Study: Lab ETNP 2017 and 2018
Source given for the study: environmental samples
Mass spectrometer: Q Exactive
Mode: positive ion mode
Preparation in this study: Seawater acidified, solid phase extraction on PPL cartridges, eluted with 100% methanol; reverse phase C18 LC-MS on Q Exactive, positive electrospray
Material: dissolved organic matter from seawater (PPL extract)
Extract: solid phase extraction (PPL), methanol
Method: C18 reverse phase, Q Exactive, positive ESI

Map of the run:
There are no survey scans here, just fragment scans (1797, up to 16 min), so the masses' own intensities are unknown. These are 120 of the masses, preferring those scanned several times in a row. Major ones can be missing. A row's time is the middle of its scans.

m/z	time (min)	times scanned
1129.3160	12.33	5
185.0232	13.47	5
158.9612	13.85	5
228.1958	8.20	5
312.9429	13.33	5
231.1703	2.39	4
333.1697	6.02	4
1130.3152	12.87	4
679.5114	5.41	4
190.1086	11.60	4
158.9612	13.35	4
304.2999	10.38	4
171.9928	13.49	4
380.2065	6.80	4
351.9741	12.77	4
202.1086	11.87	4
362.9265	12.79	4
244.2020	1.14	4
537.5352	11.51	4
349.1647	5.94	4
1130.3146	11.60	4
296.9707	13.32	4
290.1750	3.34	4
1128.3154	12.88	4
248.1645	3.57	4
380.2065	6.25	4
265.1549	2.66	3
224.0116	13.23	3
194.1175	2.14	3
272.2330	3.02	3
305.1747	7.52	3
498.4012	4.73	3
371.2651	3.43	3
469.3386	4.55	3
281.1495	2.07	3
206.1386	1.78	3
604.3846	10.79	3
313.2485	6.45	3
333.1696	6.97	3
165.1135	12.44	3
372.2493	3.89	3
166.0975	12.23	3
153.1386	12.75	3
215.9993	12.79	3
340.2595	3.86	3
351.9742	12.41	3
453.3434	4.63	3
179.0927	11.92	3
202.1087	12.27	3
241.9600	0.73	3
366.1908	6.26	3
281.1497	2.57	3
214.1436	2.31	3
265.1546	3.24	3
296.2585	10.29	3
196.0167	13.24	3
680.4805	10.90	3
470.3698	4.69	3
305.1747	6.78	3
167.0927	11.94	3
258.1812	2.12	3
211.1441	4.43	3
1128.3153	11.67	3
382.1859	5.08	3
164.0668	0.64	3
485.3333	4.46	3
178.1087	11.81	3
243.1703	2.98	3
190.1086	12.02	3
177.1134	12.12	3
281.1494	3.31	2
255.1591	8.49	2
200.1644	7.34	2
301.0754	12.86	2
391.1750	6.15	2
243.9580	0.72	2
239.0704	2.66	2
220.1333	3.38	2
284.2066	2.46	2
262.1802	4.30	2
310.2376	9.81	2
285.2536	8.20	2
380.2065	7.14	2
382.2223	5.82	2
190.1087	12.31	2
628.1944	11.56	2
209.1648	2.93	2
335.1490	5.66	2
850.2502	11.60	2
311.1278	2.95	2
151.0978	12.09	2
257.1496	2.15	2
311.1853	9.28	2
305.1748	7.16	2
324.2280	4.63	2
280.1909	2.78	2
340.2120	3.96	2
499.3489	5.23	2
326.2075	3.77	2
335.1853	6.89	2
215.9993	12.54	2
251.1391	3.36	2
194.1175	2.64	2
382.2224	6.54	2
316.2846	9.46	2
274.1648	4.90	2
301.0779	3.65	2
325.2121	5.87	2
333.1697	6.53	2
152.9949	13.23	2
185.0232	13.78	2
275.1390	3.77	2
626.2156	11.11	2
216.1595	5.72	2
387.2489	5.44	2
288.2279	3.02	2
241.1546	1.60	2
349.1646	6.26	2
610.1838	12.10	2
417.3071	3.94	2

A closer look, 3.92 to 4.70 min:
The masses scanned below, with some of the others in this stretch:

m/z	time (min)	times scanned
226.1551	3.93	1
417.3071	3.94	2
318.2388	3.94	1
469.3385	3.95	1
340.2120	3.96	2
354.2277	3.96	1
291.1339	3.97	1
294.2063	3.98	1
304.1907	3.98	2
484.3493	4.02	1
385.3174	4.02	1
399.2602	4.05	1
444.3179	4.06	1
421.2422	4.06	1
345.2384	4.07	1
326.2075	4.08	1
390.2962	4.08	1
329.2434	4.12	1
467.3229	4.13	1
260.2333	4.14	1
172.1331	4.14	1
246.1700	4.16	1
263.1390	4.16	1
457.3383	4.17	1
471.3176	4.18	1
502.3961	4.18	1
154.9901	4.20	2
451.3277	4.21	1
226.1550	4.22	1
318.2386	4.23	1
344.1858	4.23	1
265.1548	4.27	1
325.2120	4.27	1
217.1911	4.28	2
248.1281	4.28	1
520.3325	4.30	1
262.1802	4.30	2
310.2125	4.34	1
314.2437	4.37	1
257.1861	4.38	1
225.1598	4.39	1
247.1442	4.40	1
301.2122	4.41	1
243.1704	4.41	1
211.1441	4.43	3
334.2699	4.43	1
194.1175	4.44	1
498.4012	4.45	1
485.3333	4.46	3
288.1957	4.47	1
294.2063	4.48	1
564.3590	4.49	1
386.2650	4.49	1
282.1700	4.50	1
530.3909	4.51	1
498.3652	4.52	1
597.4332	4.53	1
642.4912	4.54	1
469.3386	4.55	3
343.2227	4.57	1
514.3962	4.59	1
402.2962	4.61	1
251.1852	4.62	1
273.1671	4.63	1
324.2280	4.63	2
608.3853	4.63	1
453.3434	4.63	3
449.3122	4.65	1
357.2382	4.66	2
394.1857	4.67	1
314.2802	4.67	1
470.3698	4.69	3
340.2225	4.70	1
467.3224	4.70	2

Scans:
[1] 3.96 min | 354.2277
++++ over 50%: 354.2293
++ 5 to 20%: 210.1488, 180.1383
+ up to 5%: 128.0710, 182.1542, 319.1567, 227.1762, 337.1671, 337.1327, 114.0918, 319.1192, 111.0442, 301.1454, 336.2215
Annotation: Ion C19H32NO5+, likely [M+H]+ of C19H31NO5; structure open. Estimated probability 0.76.
Ranked candidates for C19H31NO5 [M+H]+:
  cinnabaramide E, CCCCCCC1C(O)=NC(C(=O)O)(C(O)C2C=CCCC2)C1(C)O (38%)
  something else (62%)
Assigned peaks:
  111.0442 C6H7O2+
  114.0918 C6H12NO+
  128.0710 C6H10NO2+
  180.1383 C11H18NO+ (loss of C8H14O4)
  182.1542 C11H20NO+ (loss of C8H12O4)
  210.1488 C12H20NO2+ (loss of C7H12O3)
  354.2293 precursor

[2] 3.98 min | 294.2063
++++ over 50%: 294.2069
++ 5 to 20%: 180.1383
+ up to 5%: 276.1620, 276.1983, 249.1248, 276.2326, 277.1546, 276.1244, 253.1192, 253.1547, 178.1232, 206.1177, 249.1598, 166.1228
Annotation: Ion C17H28NO3+, likely [M+H]+ of C17H27NO3; structure open.

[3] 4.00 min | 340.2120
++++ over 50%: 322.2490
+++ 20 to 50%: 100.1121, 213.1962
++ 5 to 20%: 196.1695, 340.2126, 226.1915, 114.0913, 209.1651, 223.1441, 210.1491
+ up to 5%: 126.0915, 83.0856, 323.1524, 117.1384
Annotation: Best ion formula, uncertain: C18H30NO5+. This ion alone may not settle the call.

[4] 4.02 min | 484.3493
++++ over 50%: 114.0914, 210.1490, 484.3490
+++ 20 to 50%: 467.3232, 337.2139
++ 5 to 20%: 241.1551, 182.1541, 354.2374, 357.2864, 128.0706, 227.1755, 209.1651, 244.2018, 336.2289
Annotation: Ion C24H46N5O5+, likely [M+H]+ of C24H45N5O5; structure open. Estimated probability 0.98.
Assigned peaks:
  114.0914 C6H12NO+
  128.0706 C6H10NO2+
  182.1541 C11H20NO+
  209.1651 C12H21N2O+
  210.1490 C12H20NO2+
  227.1755 C12H23N2O2+
  241.1551 C12H21N2O3+
  244.2018 C12H26N3O2+
  336.2289 C18H30N3O3+ (loss of C6H16N2O2)
  357.2864 C18H37N4O3+ (loss of C6H9NO2)
  467.3232 C24H43N4O5+ (loss of NH3)
  484.3490 precursor

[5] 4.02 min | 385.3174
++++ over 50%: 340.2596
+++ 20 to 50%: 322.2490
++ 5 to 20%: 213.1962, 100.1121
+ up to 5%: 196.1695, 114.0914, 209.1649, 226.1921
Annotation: Precursor loses C2H7N to 340.2596. Tentative formulas, best first: C20H41N4O3+ 0.79. The first would be C20H40N4O3 as [M+H]+. If C20H41N4O3+: fragment formulas: 340.2596 C18H34N3O3+, 322.2490 C18H32N3O2+, 213.1962 C12H25N2O+, 196.1695 C12H22NO+, 114.0914 C6H12NO+, 100.1121 C6H14N+.

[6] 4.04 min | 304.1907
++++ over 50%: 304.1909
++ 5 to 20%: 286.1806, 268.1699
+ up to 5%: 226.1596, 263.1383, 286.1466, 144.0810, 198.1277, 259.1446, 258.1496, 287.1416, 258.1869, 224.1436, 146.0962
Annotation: Composition C18H26NO3+; not identified further. Estimated probability 0.99.
Assigned peaks:
  144.0810 C10H10N+ (loss of C8H16O3)
  146.0962 C10H12N+ (loss of C8H14O3)
  198.1277 C14H16N+ (loss of C4H10O3)
  224.1436 C16H18N+
  226.1596 C16H20N+ (loss of C2H6O3)
  258.1496 C16H20NO2+ (loss of C2H6O)
  268.1699 C18H22NO+ (loss of 2 H2O)
  286.1806 C18H24NO2+ (loss of H2O)
  304.1909 precursor

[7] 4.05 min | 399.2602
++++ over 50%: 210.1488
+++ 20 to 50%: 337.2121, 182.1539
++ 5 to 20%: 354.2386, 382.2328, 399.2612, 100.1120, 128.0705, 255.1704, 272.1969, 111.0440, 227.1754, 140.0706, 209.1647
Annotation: Composition C19H35N4O5+; not identified further. Estimated probability 0.99. Likely class: Carboxylic acids and derivatives.
Assigned peaks:
  100.1120 C6H14N+
  111.0440 C6H7O2+
  128.0705 C6H10NO2+
  140.0706 C7H10NO2+
  182.1539 C11H20NO+
  209.1647 C12H21N2O+ (loss of C7H14N2O4)
  210.1488 C12H20NO2+ (loss of C7H15N3O3)
  227.1754 C12H23N2O2+ (loss of C7H12N2O3)
  255.1704 C13H23N2O3+ (loss of C6H12N2O2)
  272.1969 C13H26N3O3+ (loss of C6H9NO2)
  337.2121 C18H29N2O4+ (loss of CH6N2O)
  354.2386 C18H32N3O4+ (loss of CH3NO)
  382.2328 C19H32N3O5+ (loss of NH3)
  399.2612 precursor

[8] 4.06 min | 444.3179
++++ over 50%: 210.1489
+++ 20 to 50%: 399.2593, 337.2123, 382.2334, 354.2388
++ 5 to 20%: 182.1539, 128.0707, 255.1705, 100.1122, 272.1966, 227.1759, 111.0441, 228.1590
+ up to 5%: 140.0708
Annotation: Precursor loses C2H7N to 399.2593. Low-mass fragments fit 128.0707 C6H10NO2+, 111.0441 C6H7O2+, 100.1122 C6H14N+.

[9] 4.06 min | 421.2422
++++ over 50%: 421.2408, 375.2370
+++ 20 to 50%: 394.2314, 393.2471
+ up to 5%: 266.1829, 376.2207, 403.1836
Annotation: Ion C19H34N4NaO5+, likely [M+Na]+ of C19H34N4O5; structure open. This ion alone may not settle the call. Estimated probability 0.83.
Assigned peaks:
  375.2370 C18H32N4NaO3+ (loss of CH2O2)
  376.2207 C18H31N3NaO4+ (loss of CH3NO)
  393.2471 C18H34N4NaO4+ (loss of CO)
  394.2314 C18H33N3NaO5+ (loss of HCN)
  421.2408 precursor

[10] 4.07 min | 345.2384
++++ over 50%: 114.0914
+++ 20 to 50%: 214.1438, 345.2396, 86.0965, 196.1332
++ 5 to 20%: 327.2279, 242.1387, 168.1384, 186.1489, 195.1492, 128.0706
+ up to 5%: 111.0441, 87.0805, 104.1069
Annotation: Composition C17H33N2O5+; not identified further. Estimated probability 0.99. Likely class: Fatty Acyls.
Assigned peaks:
  86.0965 C5H12N+
  111.0441 C6H7O2+
  114.0914 C6H12NO+
  128.0706 C6H10NO2+
  168.1384 C10H18NO+ (loss of C7H15NO4)
  186.1489 C10H20NO2+ (loss of C7H13NO3)
  195.1492 C11H19N2O+ (loss of C6H14O4)
  196.1332 C11H18NO2+ (loss of C6H15NO3)
  214.1438 C11H20NO3+ (loss of C6H13NO2)
  242.1387 C12H20NO4+ (loss of C5H13NO)
  327.2279 C17H31N2O4+ (loss of H2O)
  345.2396 precursor

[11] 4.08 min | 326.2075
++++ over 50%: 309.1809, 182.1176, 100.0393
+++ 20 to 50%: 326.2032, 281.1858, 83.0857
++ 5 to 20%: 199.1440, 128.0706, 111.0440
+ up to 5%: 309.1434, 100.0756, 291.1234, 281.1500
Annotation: Composition C16H28N3O4+; not identified further. Estimated probability 0.98. Likely class: Carboxylic acids and derivatives.
Assigned peaks:
  83.0857 C6H11+
  100.0393 C4H6NO2+
  100.0756 C5H10NO+
  111.0440 C6H7O2+
  128.0706 C6H10NO2+ (loss of C10H18N2O2)
  182.1176 C10H16NO2+ (loss of C6H12N2O2)
  199.1440 C10H19N2O2+ (loss of C6H9NO2)
  281.1858 C15H25N2O3+ (loss of CH3NO)
  309.1809 C16H25N2O4+ (loss of NH3)

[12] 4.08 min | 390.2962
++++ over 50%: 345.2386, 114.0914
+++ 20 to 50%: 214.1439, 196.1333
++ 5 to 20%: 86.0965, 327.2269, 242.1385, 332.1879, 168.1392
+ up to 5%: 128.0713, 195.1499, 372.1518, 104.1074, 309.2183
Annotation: Best ion formula, uncertain: C19H40N3O5+. This ion alone may not settle the call. Estimated probability 0.83.
Assigned peaks:
  86.0965 C5H12N+
  114.0914 C6H12NO+
  128.0713 C6H10NO2+
  168.1392 C10H18NO+
  195.1499 C11H19N2O+
  196.1333 C11H18NO2+
  214.1439 C11H20NO3+ (loss of C8H20N2O2)
  345.2386 C17H33N2O5+ (loss of C2H7N)

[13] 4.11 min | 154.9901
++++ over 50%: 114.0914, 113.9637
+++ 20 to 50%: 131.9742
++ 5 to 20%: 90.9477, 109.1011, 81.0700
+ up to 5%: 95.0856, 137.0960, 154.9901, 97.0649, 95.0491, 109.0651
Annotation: Likely iron adduct ion: FeC4H7N2O+. Estimated probability 0.96.

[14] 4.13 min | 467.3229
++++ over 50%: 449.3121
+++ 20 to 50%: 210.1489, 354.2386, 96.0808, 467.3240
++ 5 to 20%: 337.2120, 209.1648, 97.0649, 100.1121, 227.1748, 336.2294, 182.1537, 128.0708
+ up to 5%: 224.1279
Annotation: Ion C24H43N4O5+, likely [M+H]+ of C24H42N4O5; structure open. Estimated probability 0.89. Likely class: Lactams.
Assigned peaks:
  96.0808 C6H10N+
  97.0649 C6H9O+
  100.1121 C6H14N+
  128.0708 C6H10NO2+
  182.1537 C11H20NO+
  209.1648 C12H21N2O+
  210.1489 C12H20NO2+
  224.1279 C12H18NO3+
  227.1748 C12H23N2O2+
  337.2120 C18H29N2O4+ (loss of C6H14N2O)
  354.2386 C18H32N3O4+ (loss of C6H11NO)
  449.3121 C24H41N4O4+ (loss of H2O)
  467.3240 precursor

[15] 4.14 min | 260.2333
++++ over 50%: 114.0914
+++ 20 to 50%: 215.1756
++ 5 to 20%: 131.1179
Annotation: Ion C13H30N3O2+, likely [M+NH4]+ of C13H26N2O2; structure open. Estimated probability 0.73.
Assigned peaks:
  114.0914 C6H12NO+ (loss of C7H18N2O)
  131.1179 C6H15N2O+ (loss of C7H15NO)
  215.1756 C11H23N2O2+ (loss of C2H7N)

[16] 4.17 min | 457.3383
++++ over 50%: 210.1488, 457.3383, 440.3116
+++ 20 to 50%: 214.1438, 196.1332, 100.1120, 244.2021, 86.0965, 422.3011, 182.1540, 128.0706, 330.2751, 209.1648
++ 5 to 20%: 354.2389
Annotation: Composition C23H45N4O5+; not identified further. Estimated probability 0.99.
Assigned peaks:
  86.0965 C5H12N+
  100.1120 C6H14N+
  128.0706 C6H10NO2+
  182.1540 C11H20NO+
  196.1332 C11H18NO2+
  209.1648 C12H21N2O+
  210.1488 C12H20NO2+
  214.1438 C11H20NO3+
  244.2021 C12H26N3O2+
  330.2751 C17H36N3O3+ (loss of C6H9NO2)
  354.2389 C18H32N3O4+ (loss of C5H13NO)
  422.3011 C23H40N3O4+ (loss of H2O + NH3)
  440.3116 C23H42N3O5+ (loss of NH3)
  457.3383 precursor

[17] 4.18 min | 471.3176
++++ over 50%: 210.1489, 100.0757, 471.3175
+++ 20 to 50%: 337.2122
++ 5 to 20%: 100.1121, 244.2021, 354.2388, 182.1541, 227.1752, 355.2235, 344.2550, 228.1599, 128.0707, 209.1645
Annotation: Ion C23H43N4O6+, likely [M+H]+ of C23H42N4O6; structure open. Estimated probability 0.87.
Assigned peaks:
  100.0757 C5H10NO+
  100.1121 C6H14N+
  128.0707 C6H10NO2+
  182.1541 C11H20NO+
  209.1645 C12H21N2O+
  210.1489 C12H20NO2+
  227.1752 C12H23N2O2+
  228.1599 C12H22NO3+
  244.2021 C12H26N3O2+
  337.2122 C18H29N2O4+ (loss of C5H14N2O2)
  344.2550 C17H34N3O4+ (loss of C6H9NO2)
  354.2388 C18H32N3O4+ (loss of C5H11NO2)
  355.2235 C18H31N2O5+ (loss of C5H12N2O)
  471.3175 precursor

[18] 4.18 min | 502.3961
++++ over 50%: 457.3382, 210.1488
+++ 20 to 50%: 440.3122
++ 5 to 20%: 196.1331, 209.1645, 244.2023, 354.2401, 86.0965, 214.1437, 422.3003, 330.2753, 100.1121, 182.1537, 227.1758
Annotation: Precursor loses C2H7N to 457.3382. Low-mass fragments fit 100.1121 C6H14N+, 86.0965 C5H12N+.

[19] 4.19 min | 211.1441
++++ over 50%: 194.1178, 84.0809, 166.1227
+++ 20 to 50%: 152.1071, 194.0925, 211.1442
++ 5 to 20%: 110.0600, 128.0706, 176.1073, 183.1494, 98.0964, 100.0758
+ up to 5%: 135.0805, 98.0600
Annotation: Composition C11H19N2O2+; not identified further. Estimated probability 1.00.
Assigned peaks:
  84.0809 C5H10N+ (loss of C6H9NO2)
  98.0600 C5H8NO+ (loss of C6H11NO)
  98.0964 C6H12N+ (loss of C5H7NO2)
  100.0758 C5H10NO+ (loss of C6H9NO)
  110.0600 C6H8NO+ (loss of C5H11NO)
  128.0706 C6H10NO2+ (loss of C5H9N)
  135.0805 C9H11O+ (loss of C2H8N2O)
  152.1071 C9H14NO+ (loss of C2H5NO)
  166.1227 C10H16NO+ (loss of CH3NO)
  176.1073 C11H14NO+ (loss of H2O + NH3)
  183.1494 C10H19N2O+ (loss of CO)
  194.1178 C11H16NO2+ (loss of NH3)
  211.1442 precursor

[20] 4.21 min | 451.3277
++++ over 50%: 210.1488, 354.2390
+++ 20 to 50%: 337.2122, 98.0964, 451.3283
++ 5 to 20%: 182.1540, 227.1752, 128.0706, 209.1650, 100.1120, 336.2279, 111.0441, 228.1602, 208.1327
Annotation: Ion C24H43N4O4+, likely [M+H]+ of C24H42N4O4; structure open. Estimated probability 0.85. Likely class: Lactams.
Ranked candidates for C24H42N4O4 [M+H]+:
  O=C1CCCCC(=O)NCCCCCCNC(=O)CCCCC(=O)NCCCCC=CN1 (in silico) (15%)
  something else (85%)
Assigned peaks:
  98.0964 C6H12N+
  100.1120 C6H14N+
  111.0441 C6H7O2+
  128.0706 C6H10NO2+
  182.1540 C11H20NO+
  208.1327 C12H18NO2+
  209.1650 C12H21N2O+
  210.1488 C12H20NO2+
  227.1752 C12H23N2O2+
  228.1602 C12H22NO3+
  336.2279 C18H30N3O3+ (loss of C6H13NO)
  337.2122 C18H29N2O4+ (loss of C6H14N2)
  354.2390 C18H32N3O4+ (loss of C6H11N)
  451.3283 precursor

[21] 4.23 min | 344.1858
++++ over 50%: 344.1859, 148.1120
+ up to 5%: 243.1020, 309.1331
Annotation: Best ion formula, uncertain: C20H26NO4+. Estimated probability 0.83.
Assigned peaks:
  148.1120 C10H14N+ (loss of C10H12O4)
  344.1859 precursor

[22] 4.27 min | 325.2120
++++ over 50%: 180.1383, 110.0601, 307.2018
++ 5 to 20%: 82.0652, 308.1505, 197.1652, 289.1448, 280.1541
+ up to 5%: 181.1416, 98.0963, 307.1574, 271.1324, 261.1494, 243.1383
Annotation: Composition C17H29N2O4+; not identified further. Estimated probability 0.99.
Assigned peaks:
  82.0652 C5H8N+
  98.0963 C6H12N+
  110.0601 C6H8NO+
  180.1383 C11H18NO+ (loss of C6H11NO3)
  197.1652 C11H21N2O+ (loss of C6H8O3)
  243.1383 C16H19O2+
  261.1494 C16H21O3+
  280.1541 C15H22NO4+ (loss of C2H7N)
  307.2018 C17H27N2O3+ (loss of H2O)

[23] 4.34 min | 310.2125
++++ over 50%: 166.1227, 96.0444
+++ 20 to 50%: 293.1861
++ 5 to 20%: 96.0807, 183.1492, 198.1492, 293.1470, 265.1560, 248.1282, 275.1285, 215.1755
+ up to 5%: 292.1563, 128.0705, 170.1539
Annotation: Composition C16H28N3O3+; not identified further. Estimated probability 0.99.
Assigned peaks:
  96.0444 C5H6NO+
  96.0807 C6H10N+
  128.0705 C6H10NO2+ (loss of C10H18N2O)
  166.1227 C10H16NO+ (loss of C6H12N2O2)
  170.1539 C10H20NO+ (loss of C6H8N2O2)
  183.1492 C10H19N2O+ (loss of C6H9NO2)
  198.1492 C11H20NO2+ (loss of C5H8N2O)
  215.1755 C11H23N2O2+ (loss of C5H5NO)
  293.1861 C16H25N2O3+ (loss of NH3)

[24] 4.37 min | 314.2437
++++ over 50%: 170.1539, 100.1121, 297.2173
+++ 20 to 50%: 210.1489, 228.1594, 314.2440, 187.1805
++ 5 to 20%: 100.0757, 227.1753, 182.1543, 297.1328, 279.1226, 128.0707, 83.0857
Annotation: Ion C16H32N3O3+, likely [M+H]+ of C16H31N3O3; structure open. Estimated probability 0.93. Likely class: Fatty Acyls.
Assigned peaks:
  83.0857 C6H11+
  100.0757 C5H10NO+
  100.1121 C6H14N+
  128.0707 C6H10NO2+ (loss of C10H22N2O)
  170.1539 C10H20NO+ (loss of C6H12N2O2)
  182.1543 C11H20NO+ (loss of C5H12N2O2)
  187.1805 C10H23N2O+ (loss of C6H9NO2)
  210.1489 C12H20NO2+ (loss of C4H12N2O)
  227.1753 C12H23N2O2+ (loss of C4H9NO)
  228.1594 C12H22NO3+ (loss of C4H10N2)
  297.2173 C16H29N2O3+ (loss of NH3)
  314.2440 precursor

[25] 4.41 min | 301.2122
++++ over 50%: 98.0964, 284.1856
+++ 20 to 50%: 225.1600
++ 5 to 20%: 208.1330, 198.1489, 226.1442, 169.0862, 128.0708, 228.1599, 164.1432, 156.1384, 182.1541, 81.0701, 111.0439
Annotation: Composition C15H29N2O4+; not identified further. Estimated probability 0.98.
Assigned peaks:
  81.0701 C6H9+
  98.0964 C6H12N+
  111.0439 C6H7O2+ (loss of C9H22N2O2)
  128.0708 C6H10NO2+ (loss of C9H19NO2)
  156.1384 C9H18NO+ (loss of C6H11NO3)
  164.1432 C11H18N+ (loss of C4H11NO4)
  169.0862 C9H13O3+ (loss of C6H16N2O)
  182.1541 C11H20NO+ (loss of C4H9NO3)
  198.1489 C11H20NO2+ (loss of C4H9NO2)
  208.1330 C12H18NO2+
  225.1600 C12H21N2O2+ (loss of C3H8O2)
  226.1442 C12H20NO3+ (loss of C3H9NO)
  228.1599 C12H22NO3+ (loss of C3H7NO)
  284.1856 C15H26NO4+ (loss of NH3)

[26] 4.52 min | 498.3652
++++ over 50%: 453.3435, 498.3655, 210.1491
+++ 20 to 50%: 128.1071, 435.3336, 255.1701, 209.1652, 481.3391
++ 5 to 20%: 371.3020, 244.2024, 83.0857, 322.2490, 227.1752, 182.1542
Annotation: Ion C25H48N5O5+, likely [M+H]+ of C25H47N5O5; structure open. Estimated probability 0.96.
Assigned peaks:
  83.0857 C6H11+
  128.1071 C7H14NO+
  182.1542 C11H20NO+
  209.1652 C12H21N2O+
  210.1491 C12H20NO2+
  227.1752 C12H23N2O2+
  244.2024 C12H26N3O2+
  255.1701 C13H23N2O3+
  322.2490 C18H32N3O2+ (loss of C7H16N2O3)
  371.3020 C19H39N4O3+ (loss of C6H9NO2)
  435.3336 C24H43N4O3+ (loss of CH5NO2)
  453.3435 C24H45N4O4+ (loss of CH3NO)
  481.3391 C25H45N4O5+ (loss of NH3)
  498.3655 precursor

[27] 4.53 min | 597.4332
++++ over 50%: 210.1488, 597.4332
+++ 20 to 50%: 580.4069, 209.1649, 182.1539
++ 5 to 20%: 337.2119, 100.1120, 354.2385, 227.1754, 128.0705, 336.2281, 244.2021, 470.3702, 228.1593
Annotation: Ion C30H57N6O6+, likely [M+H]+ of C30H56N6O6; structure open. Estimated probability 0.95. Likely class: Fatty Acyls.
Ranked candidates for C30H56N6O6 [M+H]+:
  NC(=O)CCCCC(=O)NCCCCCCNC(=O)CCCCC(=O)NCCCCCCNC(=O)CCCCC(N)=O (in silico) (14%)
  something else (86%)
Assigned peaks:
  100.1120 C6H14N+
  128.0705 C6H10NO2+
  182.1539 C11H20NO+
  209.1649 C12H21N2O+
  210.1488 C12H20NO2+
  227.1754 C12H23N2O2+
  228.1593 C12H22NO3+
  244.2021 C12H26N3O2+
  336.2281 C18H30N3O3+
  337.2119 C18H29N2O4+
  354.2385 C18H32N3O4+
  470.3702 C24H48N5O4+ (loss of C6H9NO2)
  580.4069 C30H54N5O6+ (loss of NH3)
  597.4332 precursor

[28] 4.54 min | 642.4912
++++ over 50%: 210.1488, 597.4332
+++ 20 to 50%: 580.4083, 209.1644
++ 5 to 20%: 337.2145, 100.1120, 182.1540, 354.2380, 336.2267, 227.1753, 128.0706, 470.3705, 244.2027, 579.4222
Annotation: Precursor loses C2H7N to 597.4332. Low-mass fragments fit 128.0706 C6H10NO2+, 100.1120 C6H14N+.

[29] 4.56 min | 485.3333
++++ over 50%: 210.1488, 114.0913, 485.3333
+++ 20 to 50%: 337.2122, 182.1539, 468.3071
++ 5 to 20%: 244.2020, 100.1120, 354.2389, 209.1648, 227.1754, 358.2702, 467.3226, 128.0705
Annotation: Composition C24H45N4O6+; not identified further. Estimated probability 0.98. Likely class: Fatty Acyls.
Assigned peaks:
  100.1120 C6H14N+
  114.0913 C6H12NO+
  128.0705 C6H10NO2+
  182.1539 C11H20NO+
  209.1648 C12H21N2O+
  210.1488 C12H20NO2+
  227.1754 C12H23N2O2+
  244.2020 C12H26N3O2+
  337.2122 C18H29N2O4+ (loss of C6H16N2O2)
  354.2389 C18H32N3O4+ (loss of C6H13NO2)
  358.2702 C18H36N3O4+ (loss of C6H9NO2)
  467.3226 C24H43N4O5+ (loss of H2O)
  468.3071 C24H42N3O6+ (loss of NH3)
  485.3333 precursor

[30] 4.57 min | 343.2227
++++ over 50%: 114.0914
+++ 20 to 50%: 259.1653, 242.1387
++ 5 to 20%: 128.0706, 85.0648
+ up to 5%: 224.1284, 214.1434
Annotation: Ion C17H31N2O5+, likely [M+H]+ of C17H30N2O5; structure open. Estimated probability 0.97.
Assigned peaks:
  85.0648 C5H9O+
  114.0914 C6H12NO+
  128.0706 C6H10NO2+
  214.1434 C11H20NO3+ (loss of C6H11NO2)
  224.1284 C12H18NO3+ (loss of C5H13NO2)
  242.1387 C12H20NO4+ (loss of C5H11NO)
  259.1653 C12H23N2O4+ (loss of C5H8O)

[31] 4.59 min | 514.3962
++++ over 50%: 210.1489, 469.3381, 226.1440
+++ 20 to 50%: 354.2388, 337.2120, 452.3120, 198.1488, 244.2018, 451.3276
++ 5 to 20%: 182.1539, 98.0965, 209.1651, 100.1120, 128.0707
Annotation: Precursor loses C2H7N to 469.3381. Low-mass fragments fit 128.0707 C6H10NO2+, 100.1120 C6H14N+, 98.0965 C6H12N+.

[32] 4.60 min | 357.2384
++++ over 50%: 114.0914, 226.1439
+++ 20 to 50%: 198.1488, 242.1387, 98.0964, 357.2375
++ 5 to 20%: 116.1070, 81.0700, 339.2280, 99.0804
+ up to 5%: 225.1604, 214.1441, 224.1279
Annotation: Composition C18H33N2O5+; not identified further. Estimated probability 0.99. Likely class: Fatty Acyls.
Assigned peaks:
  81.0700 C6H9+
  98.0964 C6H12N+
  99.0804 C6H11O+
  114.0914 C6H12NO+
  116.1070 C6H14NO+
  198.1488 C11H20NO2+ (loss of C7H13NO3)
  226.1439 C12H20NO3+ (loss of C6H13NO2)
  242.1387 C12H20NO4+ (loss of C6H13NO)
  339.2280 C18H31N2O4+ (loss of H2O)
  357.2375 precursor

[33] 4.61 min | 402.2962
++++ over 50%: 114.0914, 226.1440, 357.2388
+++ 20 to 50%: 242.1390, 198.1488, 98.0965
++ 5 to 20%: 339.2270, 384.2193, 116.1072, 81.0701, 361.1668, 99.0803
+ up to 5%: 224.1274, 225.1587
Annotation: Best ion formula, uncertain: C20H40N3O5+. Estimated probability 0.60.
Assigned peaks:
  81.0701 C6H9+
  98.0965 C6H12N+
  99.0803 C6H11O+
  114.0914 C6H12NO+
  116.1072 C6H14NO+
  198.1488 C11H20NO2+
  226.1440 C12H20NO3+ (loss of C8H20N2O2)
  242.1390 C12H20NO4+ (loss of C8H20N2O)
  339.2270 C18H31N2O4+
  357.2388 C18H33N2O5+ (loss of C2H7N)

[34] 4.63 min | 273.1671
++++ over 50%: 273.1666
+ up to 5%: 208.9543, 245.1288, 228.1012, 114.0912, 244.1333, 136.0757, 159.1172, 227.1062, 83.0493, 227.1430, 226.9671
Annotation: Best ion formula, uncertain: C12H26NaO5+. This ion alone may not settle the call.

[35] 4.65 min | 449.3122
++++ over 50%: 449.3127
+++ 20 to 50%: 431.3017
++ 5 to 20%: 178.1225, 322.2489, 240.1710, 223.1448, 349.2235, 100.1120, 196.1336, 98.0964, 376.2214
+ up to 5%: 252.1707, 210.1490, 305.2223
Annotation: Composition C24H41N4O4+; not identified further. Estimated probability 0.99.
Assigned peaks:
  98.0964 C6H12N+
  100.1120 C6H14N+
  178.1225 C11H16NO+
  196.1336 C11H18NO2+
  210.1490 C12H20NO2+
  223.1448 C12H19N2O2+
  240.1710 C12H22N3O2+
  252.1707 C13H22N3O2+ (loss of C11H19NO2)
  305.2223 C18H29N2O2+ (loss of C6H12N2O2)
  322.2489 C18H32N3O2+ (loss of C6H9NO2)
  349.2235 C18H29N4O3+ (loss of C6H12O)
  431.3017 C24H39N4O3+ (loss of H2O)
  449.3127 precursor

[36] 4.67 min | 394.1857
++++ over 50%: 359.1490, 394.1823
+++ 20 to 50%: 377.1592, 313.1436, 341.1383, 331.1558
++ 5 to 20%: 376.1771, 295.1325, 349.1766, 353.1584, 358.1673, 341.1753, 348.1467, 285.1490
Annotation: Precursor loses NH3 to 377.1592, H2O + NH3 to 359.1490. Tentative formulas, best first: C20H28NO7+ 0.91. If C20H28NO7+: assigned ions: 377.1592 C20H25O7+, 359.1490 C20H23O6+, 341.1383 C20H21O5+, 313.1436 C19H21O4+, 295.1325 C19H19O3+, 285.1490 C18H21O3+.

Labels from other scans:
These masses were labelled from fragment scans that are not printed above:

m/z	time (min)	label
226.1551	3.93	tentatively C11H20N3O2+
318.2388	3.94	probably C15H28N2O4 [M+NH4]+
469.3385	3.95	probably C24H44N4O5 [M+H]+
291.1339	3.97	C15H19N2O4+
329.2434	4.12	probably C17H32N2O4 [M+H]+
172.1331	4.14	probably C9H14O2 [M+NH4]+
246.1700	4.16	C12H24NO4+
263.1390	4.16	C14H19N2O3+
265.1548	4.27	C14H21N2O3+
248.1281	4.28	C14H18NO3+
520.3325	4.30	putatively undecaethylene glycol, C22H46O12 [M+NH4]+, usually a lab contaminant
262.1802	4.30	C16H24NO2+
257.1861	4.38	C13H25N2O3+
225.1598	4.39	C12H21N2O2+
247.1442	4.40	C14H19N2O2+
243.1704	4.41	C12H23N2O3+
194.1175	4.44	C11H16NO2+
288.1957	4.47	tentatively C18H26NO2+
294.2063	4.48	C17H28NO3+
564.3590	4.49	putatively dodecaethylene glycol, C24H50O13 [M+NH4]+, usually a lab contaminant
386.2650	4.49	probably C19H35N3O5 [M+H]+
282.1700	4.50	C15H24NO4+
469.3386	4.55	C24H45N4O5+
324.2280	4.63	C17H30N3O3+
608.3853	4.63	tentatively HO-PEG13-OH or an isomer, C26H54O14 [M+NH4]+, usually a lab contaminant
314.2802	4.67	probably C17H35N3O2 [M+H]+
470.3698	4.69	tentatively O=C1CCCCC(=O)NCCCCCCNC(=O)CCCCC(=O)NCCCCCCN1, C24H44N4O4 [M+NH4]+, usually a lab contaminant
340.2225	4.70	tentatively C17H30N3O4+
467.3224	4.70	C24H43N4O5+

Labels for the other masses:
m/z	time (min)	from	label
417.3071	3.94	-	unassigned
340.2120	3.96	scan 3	tentatively C18H30NO5+
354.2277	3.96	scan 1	probably C19H31NO5 [M+H]+
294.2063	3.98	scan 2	probably C17H27NO3 [M+H]+
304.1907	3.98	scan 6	C18H26NO3+
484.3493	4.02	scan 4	probably C24H45N5O5 [M+H]+
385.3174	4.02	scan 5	unassigned
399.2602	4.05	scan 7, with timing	probably [M+H]+ of the molecule that gives 421.2422 (C19H34N4O5)
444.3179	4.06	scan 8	unassigned
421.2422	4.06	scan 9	probably C19H34N4O5 [M+Na]+
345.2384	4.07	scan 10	C17H33N2O5+
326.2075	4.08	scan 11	C16H28N3O4+
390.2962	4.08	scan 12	tentatively C19H40N3O5+
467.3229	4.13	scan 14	probably C24H42N4O5 [M+H]+
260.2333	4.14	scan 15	probably C13H26N2O2 [M+NH4]+
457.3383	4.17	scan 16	C23H45N4O5+
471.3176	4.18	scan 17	probably C23H42N4O6 [M+H]+
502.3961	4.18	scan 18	unassigned
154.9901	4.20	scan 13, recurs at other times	probably an iron adduct ion (perhaps background, or a peak's tail)
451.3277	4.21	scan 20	probably C24H42N4O4 [M+H]+
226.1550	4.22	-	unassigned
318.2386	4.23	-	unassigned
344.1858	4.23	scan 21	tentatively C20H26NO4+
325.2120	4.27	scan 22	C17H29N2O4+
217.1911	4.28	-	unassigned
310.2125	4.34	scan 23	C16H28N3O3+
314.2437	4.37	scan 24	probably C16H31N3O3 [M+H]+
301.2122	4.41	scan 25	C15H29N2O4+
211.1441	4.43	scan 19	C11H19N2O2+
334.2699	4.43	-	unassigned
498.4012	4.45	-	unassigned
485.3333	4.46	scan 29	C24H45N4O6+
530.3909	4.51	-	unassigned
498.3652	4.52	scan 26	probably C25H47N5O5 [M+H]+
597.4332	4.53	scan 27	probably C30H56N6O6 [M+H]+
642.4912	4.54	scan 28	unassigned
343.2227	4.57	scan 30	probably C17H30N2O5 [M+H]+
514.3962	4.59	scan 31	unassigned
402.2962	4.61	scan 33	tentatively C20H40N3O5+
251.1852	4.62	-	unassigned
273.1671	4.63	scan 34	tentatively C12H26NaO5+
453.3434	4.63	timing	probably [M+H]+ of the molecule that gives 470.3698 (tentatively O=C1CCCCC(=O)NCCCCCCNC(=O)CCCCC(=O)NCCCCCCN1), usually a lab contaminant
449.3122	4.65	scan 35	C24H41N4O4+
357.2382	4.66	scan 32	C18H33N2O5+
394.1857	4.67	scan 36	unassigned

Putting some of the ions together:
- At 4.06 min, 2 masses probably come from one molecule, C19H34N4O5: 421.2422 [M+Na]+ and 399.2602 [M+H]+.
- At 4.69 min, 2 masses probably come from one molecule, tentatively O=C1CCCCC(=O)NCCCCCCNC(=O)CCCCC(=O)NCCCCCCN1 (C24H44N4O4), usually a lab contaminant: 470.3698 [M+NH4]+ and 453.3434 [M+H]+.